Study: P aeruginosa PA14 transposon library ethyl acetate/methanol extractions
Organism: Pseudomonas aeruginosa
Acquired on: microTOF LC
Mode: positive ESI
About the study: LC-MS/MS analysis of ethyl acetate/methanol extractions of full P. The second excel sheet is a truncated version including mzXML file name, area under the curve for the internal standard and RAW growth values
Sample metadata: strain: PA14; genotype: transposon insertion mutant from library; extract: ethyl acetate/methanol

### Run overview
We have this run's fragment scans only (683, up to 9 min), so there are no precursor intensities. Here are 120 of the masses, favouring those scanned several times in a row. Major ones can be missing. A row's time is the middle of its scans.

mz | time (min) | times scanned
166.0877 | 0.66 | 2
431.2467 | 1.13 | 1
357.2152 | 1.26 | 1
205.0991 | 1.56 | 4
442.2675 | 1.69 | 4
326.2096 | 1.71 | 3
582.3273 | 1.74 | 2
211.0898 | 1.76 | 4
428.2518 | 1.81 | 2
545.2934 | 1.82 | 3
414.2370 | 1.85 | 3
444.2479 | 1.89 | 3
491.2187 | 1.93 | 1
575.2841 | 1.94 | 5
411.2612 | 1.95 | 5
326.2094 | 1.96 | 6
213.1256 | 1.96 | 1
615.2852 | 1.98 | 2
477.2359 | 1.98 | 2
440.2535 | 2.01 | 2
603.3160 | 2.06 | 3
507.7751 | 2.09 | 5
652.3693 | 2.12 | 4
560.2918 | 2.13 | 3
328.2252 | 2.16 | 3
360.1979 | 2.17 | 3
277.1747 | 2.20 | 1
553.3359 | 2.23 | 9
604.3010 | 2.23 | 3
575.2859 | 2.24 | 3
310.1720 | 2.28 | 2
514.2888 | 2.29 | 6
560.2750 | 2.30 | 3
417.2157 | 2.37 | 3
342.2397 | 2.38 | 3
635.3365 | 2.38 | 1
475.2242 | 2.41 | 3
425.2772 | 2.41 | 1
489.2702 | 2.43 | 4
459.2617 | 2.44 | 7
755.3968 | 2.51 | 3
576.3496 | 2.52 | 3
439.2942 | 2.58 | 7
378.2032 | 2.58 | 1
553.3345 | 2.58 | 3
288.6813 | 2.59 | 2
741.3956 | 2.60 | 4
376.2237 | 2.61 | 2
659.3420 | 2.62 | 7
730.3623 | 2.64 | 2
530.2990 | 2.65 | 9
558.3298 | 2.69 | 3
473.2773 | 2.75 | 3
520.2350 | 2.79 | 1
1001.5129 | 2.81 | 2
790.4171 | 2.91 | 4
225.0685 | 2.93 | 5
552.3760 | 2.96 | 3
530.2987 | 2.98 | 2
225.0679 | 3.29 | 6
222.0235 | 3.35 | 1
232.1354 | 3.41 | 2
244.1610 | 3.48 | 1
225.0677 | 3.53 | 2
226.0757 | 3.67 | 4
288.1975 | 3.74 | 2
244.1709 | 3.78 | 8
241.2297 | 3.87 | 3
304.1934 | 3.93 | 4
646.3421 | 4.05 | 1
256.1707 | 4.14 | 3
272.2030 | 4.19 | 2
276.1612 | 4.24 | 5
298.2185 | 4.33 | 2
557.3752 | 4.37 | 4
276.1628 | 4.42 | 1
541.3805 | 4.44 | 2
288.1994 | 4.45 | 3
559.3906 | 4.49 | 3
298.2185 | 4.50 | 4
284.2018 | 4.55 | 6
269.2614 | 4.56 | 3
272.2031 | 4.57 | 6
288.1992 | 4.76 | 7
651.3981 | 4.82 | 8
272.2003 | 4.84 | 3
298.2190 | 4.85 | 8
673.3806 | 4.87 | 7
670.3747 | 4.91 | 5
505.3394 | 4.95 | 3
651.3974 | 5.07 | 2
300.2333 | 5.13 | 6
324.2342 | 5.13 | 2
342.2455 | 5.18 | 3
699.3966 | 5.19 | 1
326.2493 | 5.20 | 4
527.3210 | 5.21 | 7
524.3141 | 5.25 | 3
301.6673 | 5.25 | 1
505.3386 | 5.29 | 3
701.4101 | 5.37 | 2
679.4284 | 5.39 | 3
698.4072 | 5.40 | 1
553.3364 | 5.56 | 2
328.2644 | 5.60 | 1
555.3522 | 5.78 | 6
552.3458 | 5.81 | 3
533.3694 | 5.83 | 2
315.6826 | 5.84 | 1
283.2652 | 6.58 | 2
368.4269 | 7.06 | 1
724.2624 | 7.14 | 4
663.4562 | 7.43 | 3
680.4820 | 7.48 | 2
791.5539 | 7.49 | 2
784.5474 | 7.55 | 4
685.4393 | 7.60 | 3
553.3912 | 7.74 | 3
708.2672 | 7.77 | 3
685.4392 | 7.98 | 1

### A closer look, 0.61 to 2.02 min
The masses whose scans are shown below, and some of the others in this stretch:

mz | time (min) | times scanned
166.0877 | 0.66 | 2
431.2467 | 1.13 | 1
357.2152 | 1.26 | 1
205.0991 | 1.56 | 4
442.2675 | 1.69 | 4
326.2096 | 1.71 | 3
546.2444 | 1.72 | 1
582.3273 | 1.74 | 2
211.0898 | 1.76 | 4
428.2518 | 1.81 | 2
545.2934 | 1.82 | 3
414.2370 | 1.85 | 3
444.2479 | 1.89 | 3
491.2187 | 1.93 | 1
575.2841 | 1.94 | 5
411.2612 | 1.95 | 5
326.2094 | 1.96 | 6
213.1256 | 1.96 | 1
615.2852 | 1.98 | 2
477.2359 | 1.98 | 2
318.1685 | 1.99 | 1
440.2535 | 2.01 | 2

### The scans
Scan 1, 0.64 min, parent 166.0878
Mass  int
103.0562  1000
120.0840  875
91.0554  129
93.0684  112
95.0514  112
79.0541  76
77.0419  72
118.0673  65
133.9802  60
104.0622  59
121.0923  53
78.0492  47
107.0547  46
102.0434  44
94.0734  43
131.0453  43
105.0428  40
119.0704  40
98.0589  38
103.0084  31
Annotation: Best ion formula, uncertain: C9H12NO2+.

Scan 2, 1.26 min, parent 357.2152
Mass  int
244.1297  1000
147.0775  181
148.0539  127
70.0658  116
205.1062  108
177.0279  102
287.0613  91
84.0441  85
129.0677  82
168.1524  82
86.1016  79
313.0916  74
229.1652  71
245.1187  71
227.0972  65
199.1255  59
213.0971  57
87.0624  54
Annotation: Likely formula C16H28N4O5 ([M+H]+, ion C16H29N4O5+). This scan alone may not settle the call. Confidence 0.86.
Peaks:
- m/z 70.0658 C4H8N+
- m/z 84.0441 C4H6NO+
- m/z 129.0677 C5H9N2O2+
- m/z 147.0775 C5H11N2O3+
- m/z 177.0279 C8H5N2O3+
- m/z 205.1062 C9H17O5+ loss of C7H12N4
- m/z 213.0971 C8H13N4O3+ loss of C8H16O2
- m/z 229.1652 C10H21N4O2+ loss of C6H8O3
- m/z 244.1297 C10H18N3O4+ loss of C6H11NO
Structure candidates for C16H28N4O5 [M+H]+, most likely first:
- 0.10 Ile-Pro-Gln, CCC(C)C(N)C(=O)N1CCCC1C(=O)NC(CCC(N)=O)C(=O)O
- 0.07 Leu-Pro-Gln, CC(C)CC(N)C(=O)N1CCCC1C(=O)NC(CCC(N)=O)C(=O)O
- 0.83 something else

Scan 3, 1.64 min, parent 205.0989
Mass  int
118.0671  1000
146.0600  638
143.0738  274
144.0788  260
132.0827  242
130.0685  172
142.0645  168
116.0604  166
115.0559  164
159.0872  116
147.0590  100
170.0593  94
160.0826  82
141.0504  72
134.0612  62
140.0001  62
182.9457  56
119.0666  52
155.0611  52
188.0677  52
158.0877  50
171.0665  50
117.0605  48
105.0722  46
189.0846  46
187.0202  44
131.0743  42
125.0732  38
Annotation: [M+H]+ of C11H12N2O2, probably Tryptophan, NC(Cc1c[nH]c2ccccc12)C(=O)O. Some main peaks are unassigned, so the spectrum may be mixed.

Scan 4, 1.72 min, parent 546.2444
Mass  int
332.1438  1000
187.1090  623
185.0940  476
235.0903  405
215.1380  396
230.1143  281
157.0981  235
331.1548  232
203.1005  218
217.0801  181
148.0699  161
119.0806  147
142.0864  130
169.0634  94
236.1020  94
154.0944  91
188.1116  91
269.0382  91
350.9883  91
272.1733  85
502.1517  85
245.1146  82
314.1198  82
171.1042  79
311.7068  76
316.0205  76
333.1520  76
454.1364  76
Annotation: Likely formula C22H35N5O11 ([M+H]+, ion C22H36N5O11+). This scan alone may not settle the call. Confidence 0.90.
Peaks:
- m/z 119.0806 C4H11N2O2+
- m/z 142.0864 C7H12NO2+
- m/z 148.0699 C4H10N3O3+
- m/z 157.0981 C7H13N2O2+
- m/z 187.1090 C8H15N2O3+
- m/z 215.1380 C10H19N2O3+
- m/z 230.1143 C9H16N3O4+
- m/z 235.0903 C8H15N2O6+
- m/z 236.1020 C11H14N3O3+
- m/z 331.1548 C19H23O5+
Structure candidates for C22H35N5O11 [M+H]+, most likely first:
- 0.17 CC(C)C(NC(=O)C(N)CC(=O)O)C(=O)N1CCCC1C(=O)NC(CO)C(=O)NC(CCC(=O)O)C(=O)O (in silico)
- 0.83 something else

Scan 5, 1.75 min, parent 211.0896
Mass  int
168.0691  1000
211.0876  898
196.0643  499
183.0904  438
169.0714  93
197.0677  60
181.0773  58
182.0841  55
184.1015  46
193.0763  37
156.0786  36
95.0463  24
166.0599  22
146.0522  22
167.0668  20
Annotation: [M+H]+ of C13H10N2O, probably Pyocyanin, C[n+]1c2ccccc2nc2c([O-])cccc21. Confidence 0.89.
Peaks:
- m/z 181.0773 C12H9N2+ loss of CH2O
- m/z 183.0904 C12H11N2+ loss of CO
- m/z 211.0876 precursor
Structure candidates for C13H10N2O [M+H]+, most likely first:
- 0.89 Pyocyanin, C[n+]1c2ccccc2nc2c([O-])cccc21
- 0.11 something else

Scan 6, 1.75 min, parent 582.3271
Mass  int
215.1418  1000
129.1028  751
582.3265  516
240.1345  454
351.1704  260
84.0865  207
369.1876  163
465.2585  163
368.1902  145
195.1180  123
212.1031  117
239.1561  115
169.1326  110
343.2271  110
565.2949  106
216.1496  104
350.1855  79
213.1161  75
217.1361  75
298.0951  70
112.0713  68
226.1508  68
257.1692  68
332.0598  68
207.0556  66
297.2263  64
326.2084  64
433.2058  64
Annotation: Likely formula C26H43N7O8 ([M+H]+, ion C26H44N7O8+). This scan alone may not settle the call. Confidence 0.87.
Peaks:
- m/z 129.1028 C6H13N2O+
- m/z 169.1326 C9H17N2O+
- m/z 207.0556 C13H7N2O+
- m/z 212.1031 C9H14N3O3+
- m/z 215.1418 C15H19O+
- m/z 216.1496 C13H18N3+
- m/z 226.1508 C6H20N5O4+
- m/z 239.1561 C16H19N2+
- m/z 240.1345 C11H18N3O3+
- m/z 257.1692 C10H21N6O2+
- m/z 332.0598 C8H10N7O8+
- m/z 350.1855 C16H24N5O4+
- m/z 351.1704 C16H23N4O5+
- m/z 565.2949 C26H41N6O8+ loss of NH3
- m/z 582.3265 precursor
Structure candidates for C26H43N7O8 [M+H]+, most likely first:
- 0.14 CC(C)C(NC(=O)C1CCCN1C(=O)C(CCCCN)NC(=O)C(CCC(N)=O)NC(=O)C1CCC(=O)N1)C(=O)O (in silico)
- 0.86 something else

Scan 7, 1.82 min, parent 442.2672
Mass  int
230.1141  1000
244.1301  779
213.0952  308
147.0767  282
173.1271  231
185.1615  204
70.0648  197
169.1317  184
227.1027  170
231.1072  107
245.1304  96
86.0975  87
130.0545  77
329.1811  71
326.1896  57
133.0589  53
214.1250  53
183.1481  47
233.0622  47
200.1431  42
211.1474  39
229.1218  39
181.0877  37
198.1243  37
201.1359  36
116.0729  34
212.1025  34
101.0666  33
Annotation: Best ion formula, uncertain: C20H36N5O6+. This scan alone may not settle the call. Confidence 0.80.
Peaks:
- m/z 70.0648 C4H8N+
- m/z 86.0975 C5H12N+
- m/z 147.0767 C5H11N2O3+
- m/z 183.1481 C10H19N2O+
- m/z 200.1431 C14H18N+
- m/z 214.1250 C14H16NO+
- m/z 227.1027 C10H15N2O4+
- m/z 230.1141 C9H16N3O4+
- m/z 231.1072 C8H15N4O4+
- m/z 233.0622 C16H9O2+
- m/z 244.1301 C10H18N3O4+ loss of C10H18N2O2
- m/z 326.1896 C19H24N3O2+
- m/z 329.1811 C14H25N4O5+ loss of C6H11NO
Structure candidates for C20H35N5O6 [M+H]+, most likely first:
- 0.07 CCC(C)C(N)C(=O)NC(C(=O)N1CCCC1C(=O)NC(CC(N)=O)C(=O)O)C(C)C (in silico)
- 0.03 CC(C)CC(N)C(=O)NC(C(=O)N1CCCC1C(=O)NC(CC(N)=O)C(=O)O)C(C)C (in silico)
- 0.90 something else

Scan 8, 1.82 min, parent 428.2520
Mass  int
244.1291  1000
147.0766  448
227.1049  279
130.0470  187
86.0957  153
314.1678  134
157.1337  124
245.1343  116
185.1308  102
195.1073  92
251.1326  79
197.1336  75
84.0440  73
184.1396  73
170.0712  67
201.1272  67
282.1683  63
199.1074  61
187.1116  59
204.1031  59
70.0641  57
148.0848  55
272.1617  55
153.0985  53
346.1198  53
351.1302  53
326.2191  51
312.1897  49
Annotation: Likely formula C19H33N5O6 ([M+H]+, ion C19H34N5O6+). This scan alone may not settle the call. Confidence 0.88.
Peaks:
- m/z 70.0641 C4H8N+
- m/z 84.0440 C4H6NO+
- m/z 86.0957 C5H12N+
- m/z 147.0766 C5H11N2O3+
- m/z 157.1337 C8H17N2O+
- m/z 170.0712 C10H8N3+
- m/z 185.1308 C14H17+
- m/z 187.1116 C13H15O+
- m/z 195.1073 C5H15N4O4+
- m/z 197.1336 C15H17+
- m/z 199.1074 C9H15N2O3+
- m/z 201.1272 C14H17O+
- m/z 204.1031 C12H14NO2+
- m/z 244.1291 C10H18N3O4+ loss of C9H16N2O2
- m/z 251.1326 C8H19N4O5+ loss of C11H15NO
- m/z 314.1678 C14H24N3O5+ loss of C5H10N2O
- m/z 326.2191 C15H28N5O3+ loss of C4H6O3
Structure candidates for C19H33N5O6 [M+H]+, most likely first:
- 0.11 CCC(C)C(NC(=O)C(C)N)C(=O)N1CCCC1C(=O)NC(CCC(N)=O)C(=O)O (in silico)
- 0.07 CC(C)CC(NC(=O)C(C)N)C(=O)N1CCCC1C(=O)NC(CCC(N)=O)C(=O)O (in silico)
- 0.82 something else

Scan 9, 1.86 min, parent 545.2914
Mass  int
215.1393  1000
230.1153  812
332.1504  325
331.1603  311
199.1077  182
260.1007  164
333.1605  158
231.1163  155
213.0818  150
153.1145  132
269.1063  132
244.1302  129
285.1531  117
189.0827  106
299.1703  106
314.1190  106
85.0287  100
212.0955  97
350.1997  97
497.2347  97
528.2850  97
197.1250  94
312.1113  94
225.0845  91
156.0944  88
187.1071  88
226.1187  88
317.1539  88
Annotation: Likely formula C23H40N6O9 ([M+H]+, ion C23H41N6O9+). This scan alone may not settle the call. Confidence 0.91.
Peaks:
- m/z 85.0287 C4H5O2+
- m/z 153.1145 C7H13N4+
- m/z 187.1071 C8H15N2O3+
- m/z 197.1250 C5H17N4O4+
- m/z 199.1077 C9H15N2O3+
- m/z 213.0818 C4H13N4O6+
- m/z 215.1393 C10H19N2O3+
- m/z 226.1187 C10H16N3O3+
- m/z 244.1302 C10H18N3O4+
- m/z 314.1190 C9H20N3O9+
- m/z 333.1605 C9H25N4O9+
- m/z 497.2347 C21H33N6O8+
Structure candidates for C23H40N6O9 [M+H]+, most likely first:
- 0.19 CC(C)C(NC(=O)C1CCCN1C(=O)C(NC(=O)C(CCC(N)=O)NC(=O)C(N)C(C)O)C(C)O)C(=O)O (in silico)
- 0.81 something else

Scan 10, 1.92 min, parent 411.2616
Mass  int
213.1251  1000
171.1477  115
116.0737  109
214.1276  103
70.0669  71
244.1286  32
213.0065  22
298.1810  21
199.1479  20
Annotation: [M+H]+ of C20H34N4O5; probably CC(C)C(N)C(=O)NC(C(=O)N1CCCC1C(=O)N1CCCC1C(=O)O)C(C)C or a near isomer. Confidence 0.77.
Peaks:
- m/z 70.0669 C4H8N+
- m/z 171.1477 C9H19N2O+

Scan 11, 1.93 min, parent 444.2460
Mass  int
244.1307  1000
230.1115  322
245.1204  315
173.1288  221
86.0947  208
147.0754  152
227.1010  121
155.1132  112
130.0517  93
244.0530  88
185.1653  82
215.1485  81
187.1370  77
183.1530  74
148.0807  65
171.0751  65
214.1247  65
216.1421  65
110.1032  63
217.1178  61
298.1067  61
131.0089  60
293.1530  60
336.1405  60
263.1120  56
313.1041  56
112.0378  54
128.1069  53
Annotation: Likely formula C19H33N5O7 ([M+H]+, ion C19H34N5O7+). This scan alone may not settle the call. Confidence 0.87.
Peaks:
- m/z 86.0947 C5H12N+
- m/z 128.1069 C7H14NO+
- m/z 131.0089 C3H3N2O4+
- m/z 147.0754 C5H11N2O3+
- m/z 173.1288 C8H17N2O2+
- m/z 185.1653 C10H21N2O+
- m/z 214.1247 C14H16NO+
- m/z 215.1485 C9H19N4O2+
- m/z 217.1178 C9H17N2O4+
- m/z 263.1120 C11H19O7+ loss of C8H15N5
- m/z 298.1067 C12H16N3O6+ loss of C7H18N2O
- m/z 313.1041 C13H17N2O7+ loss of C6H17N3
- m/z 336.1405 C17H22NO6+
Structure candidates for C19H33N5O7 [M+H]+, most likely first:
- 0.06 CC(C)C(NC(=O)C(N)C(C)O)C(=O)N1CCCC1C(=O)NC(CCC(N)=O)C(=O)O (in silico)
- 0.04 CCC(C)C(NC(=O)C(N)CO)C(=O)N1CCCC1C(=O)NC(CCC(N)=O)C(=O)O (in silico)
- 0.90 something else

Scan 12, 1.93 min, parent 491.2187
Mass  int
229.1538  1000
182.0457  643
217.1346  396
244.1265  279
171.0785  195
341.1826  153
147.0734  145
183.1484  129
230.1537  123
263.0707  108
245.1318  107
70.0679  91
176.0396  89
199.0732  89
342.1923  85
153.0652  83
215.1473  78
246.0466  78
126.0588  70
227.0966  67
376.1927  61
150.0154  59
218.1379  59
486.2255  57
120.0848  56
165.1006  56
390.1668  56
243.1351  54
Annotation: Best ion formula, uncertain: C20H35N4O8S+. Confidence 0.64.
Peaks:
- m/z 120.0848 C5H14NS+
- m/z 153.0652 C7H9N2O2+
- m/z 165.1006 C9H13N2O+
- m/z 182.0457 C8H8NO4+
- m/z 183.1484 C10H19N2O+
- m/z 215.1473 C12H23OS+
- m/z 229.1538 C11H21N2O3+
- m/z 230.1537 C15H20NO+
- m/z 244.1265 C10H18N3O4+

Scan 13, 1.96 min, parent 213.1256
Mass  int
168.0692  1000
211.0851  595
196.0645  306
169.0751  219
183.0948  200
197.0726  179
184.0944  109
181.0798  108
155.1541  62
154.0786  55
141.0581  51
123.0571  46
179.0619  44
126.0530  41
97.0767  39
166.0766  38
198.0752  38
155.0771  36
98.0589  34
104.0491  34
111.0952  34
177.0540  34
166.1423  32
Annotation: Best ion formula, uncertain: C10H17N2O3+. Possibly formed in the source. Some main peaks are unassigned, so the spectrum may be mixed.

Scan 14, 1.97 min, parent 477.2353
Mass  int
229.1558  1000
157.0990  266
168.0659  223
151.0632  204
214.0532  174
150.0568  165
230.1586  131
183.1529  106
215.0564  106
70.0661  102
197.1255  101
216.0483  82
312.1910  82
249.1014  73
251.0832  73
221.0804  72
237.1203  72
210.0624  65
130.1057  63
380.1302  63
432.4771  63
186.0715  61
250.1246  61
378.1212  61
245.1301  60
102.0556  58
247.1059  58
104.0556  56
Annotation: Likely formula C20H36N4O7S ([M+H]+, ion C20H37N4O7S+). This scan alone may not settle the call. Confidence 0.77.
Peaks:
- m/z 70.0661 C4H8N+
- m/z 102.0556 C4H8NO2+
- m/z 168.0659 C8H10NO3+
- m/z 197.1255 C5H17N4O4+
- m/z 210.0624 C6H12NO7+
- m/z 214.0532 C9H12NO3S+
- m/z 229.1558 C11H21N2O3+
- m/z 237.1203 C7H17N4O5+
- m/z 312.1910 C15H26N3O4+ loss of C5H11NO3S

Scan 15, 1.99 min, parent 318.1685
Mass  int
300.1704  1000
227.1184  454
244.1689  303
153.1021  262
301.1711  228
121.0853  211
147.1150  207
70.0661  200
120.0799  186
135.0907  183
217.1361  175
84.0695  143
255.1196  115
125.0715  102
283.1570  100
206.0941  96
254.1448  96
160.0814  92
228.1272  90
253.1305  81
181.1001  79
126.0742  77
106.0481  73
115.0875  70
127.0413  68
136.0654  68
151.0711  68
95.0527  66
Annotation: Best ion formula, uncertain: C18H24NO4+. This scan alone may not settle the call. Some main peaks are unassigned, so the spectrum may be mixed.

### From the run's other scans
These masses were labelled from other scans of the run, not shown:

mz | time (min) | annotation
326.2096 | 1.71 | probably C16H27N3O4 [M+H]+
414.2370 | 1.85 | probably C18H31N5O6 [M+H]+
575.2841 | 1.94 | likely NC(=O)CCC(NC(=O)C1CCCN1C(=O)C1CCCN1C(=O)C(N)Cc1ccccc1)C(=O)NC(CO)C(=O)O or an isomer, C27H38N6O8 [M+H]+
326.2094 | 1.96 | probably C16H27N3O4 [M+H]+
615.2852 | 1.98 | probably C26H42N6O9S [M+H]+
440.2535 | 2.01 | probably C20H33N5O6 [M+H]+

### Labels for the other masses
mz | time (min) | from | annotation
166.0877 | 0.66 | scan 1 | tentatively C9H12NO2+
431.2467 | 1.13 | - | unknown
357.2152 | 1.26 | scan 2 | probably C16H28N4O5 [M+H]+
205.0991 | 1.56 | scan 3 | likely Tryptophan, C11H12N2O2 [M+H]+ (the spectrum may be mixed)
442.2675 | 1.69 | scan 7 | tentatively C20H36N5O6+
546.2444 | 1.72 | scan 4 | probably C22H35N5O11 [M+H]+
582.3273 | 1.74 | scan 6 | probably C26H43N7O8 [M+H]+
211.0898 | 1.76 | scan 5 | likely Pyocyanin, C13H10N2O [M+H]+
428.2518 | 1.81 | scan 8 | probably C19H33N5O6 [M+H]+
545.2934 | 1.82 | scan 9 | probably C23H40N6O9 [M+H]+
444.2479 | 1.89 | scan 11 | probably C19H33N5O7 [M+H]+
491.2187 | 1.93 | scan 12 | tentatively C20H35N4O8S+
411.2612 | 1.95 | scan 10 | likely CC(C)C(N)C(=O)NC(C(=O)N1CCCC1C(=O)N1CCCC1C(=O)O)C(C)C or an isomer, C20H34N4O5 [M+H]+
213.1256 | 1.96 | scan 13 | tentatively C10H17N2O3+ (the spectrum may be mixed)
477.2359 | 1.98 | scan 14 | probably C20H36N4O7S [M+H]+
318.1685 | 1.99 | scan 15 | tentatively C18H24NO4+ (the spectrum may be mixed)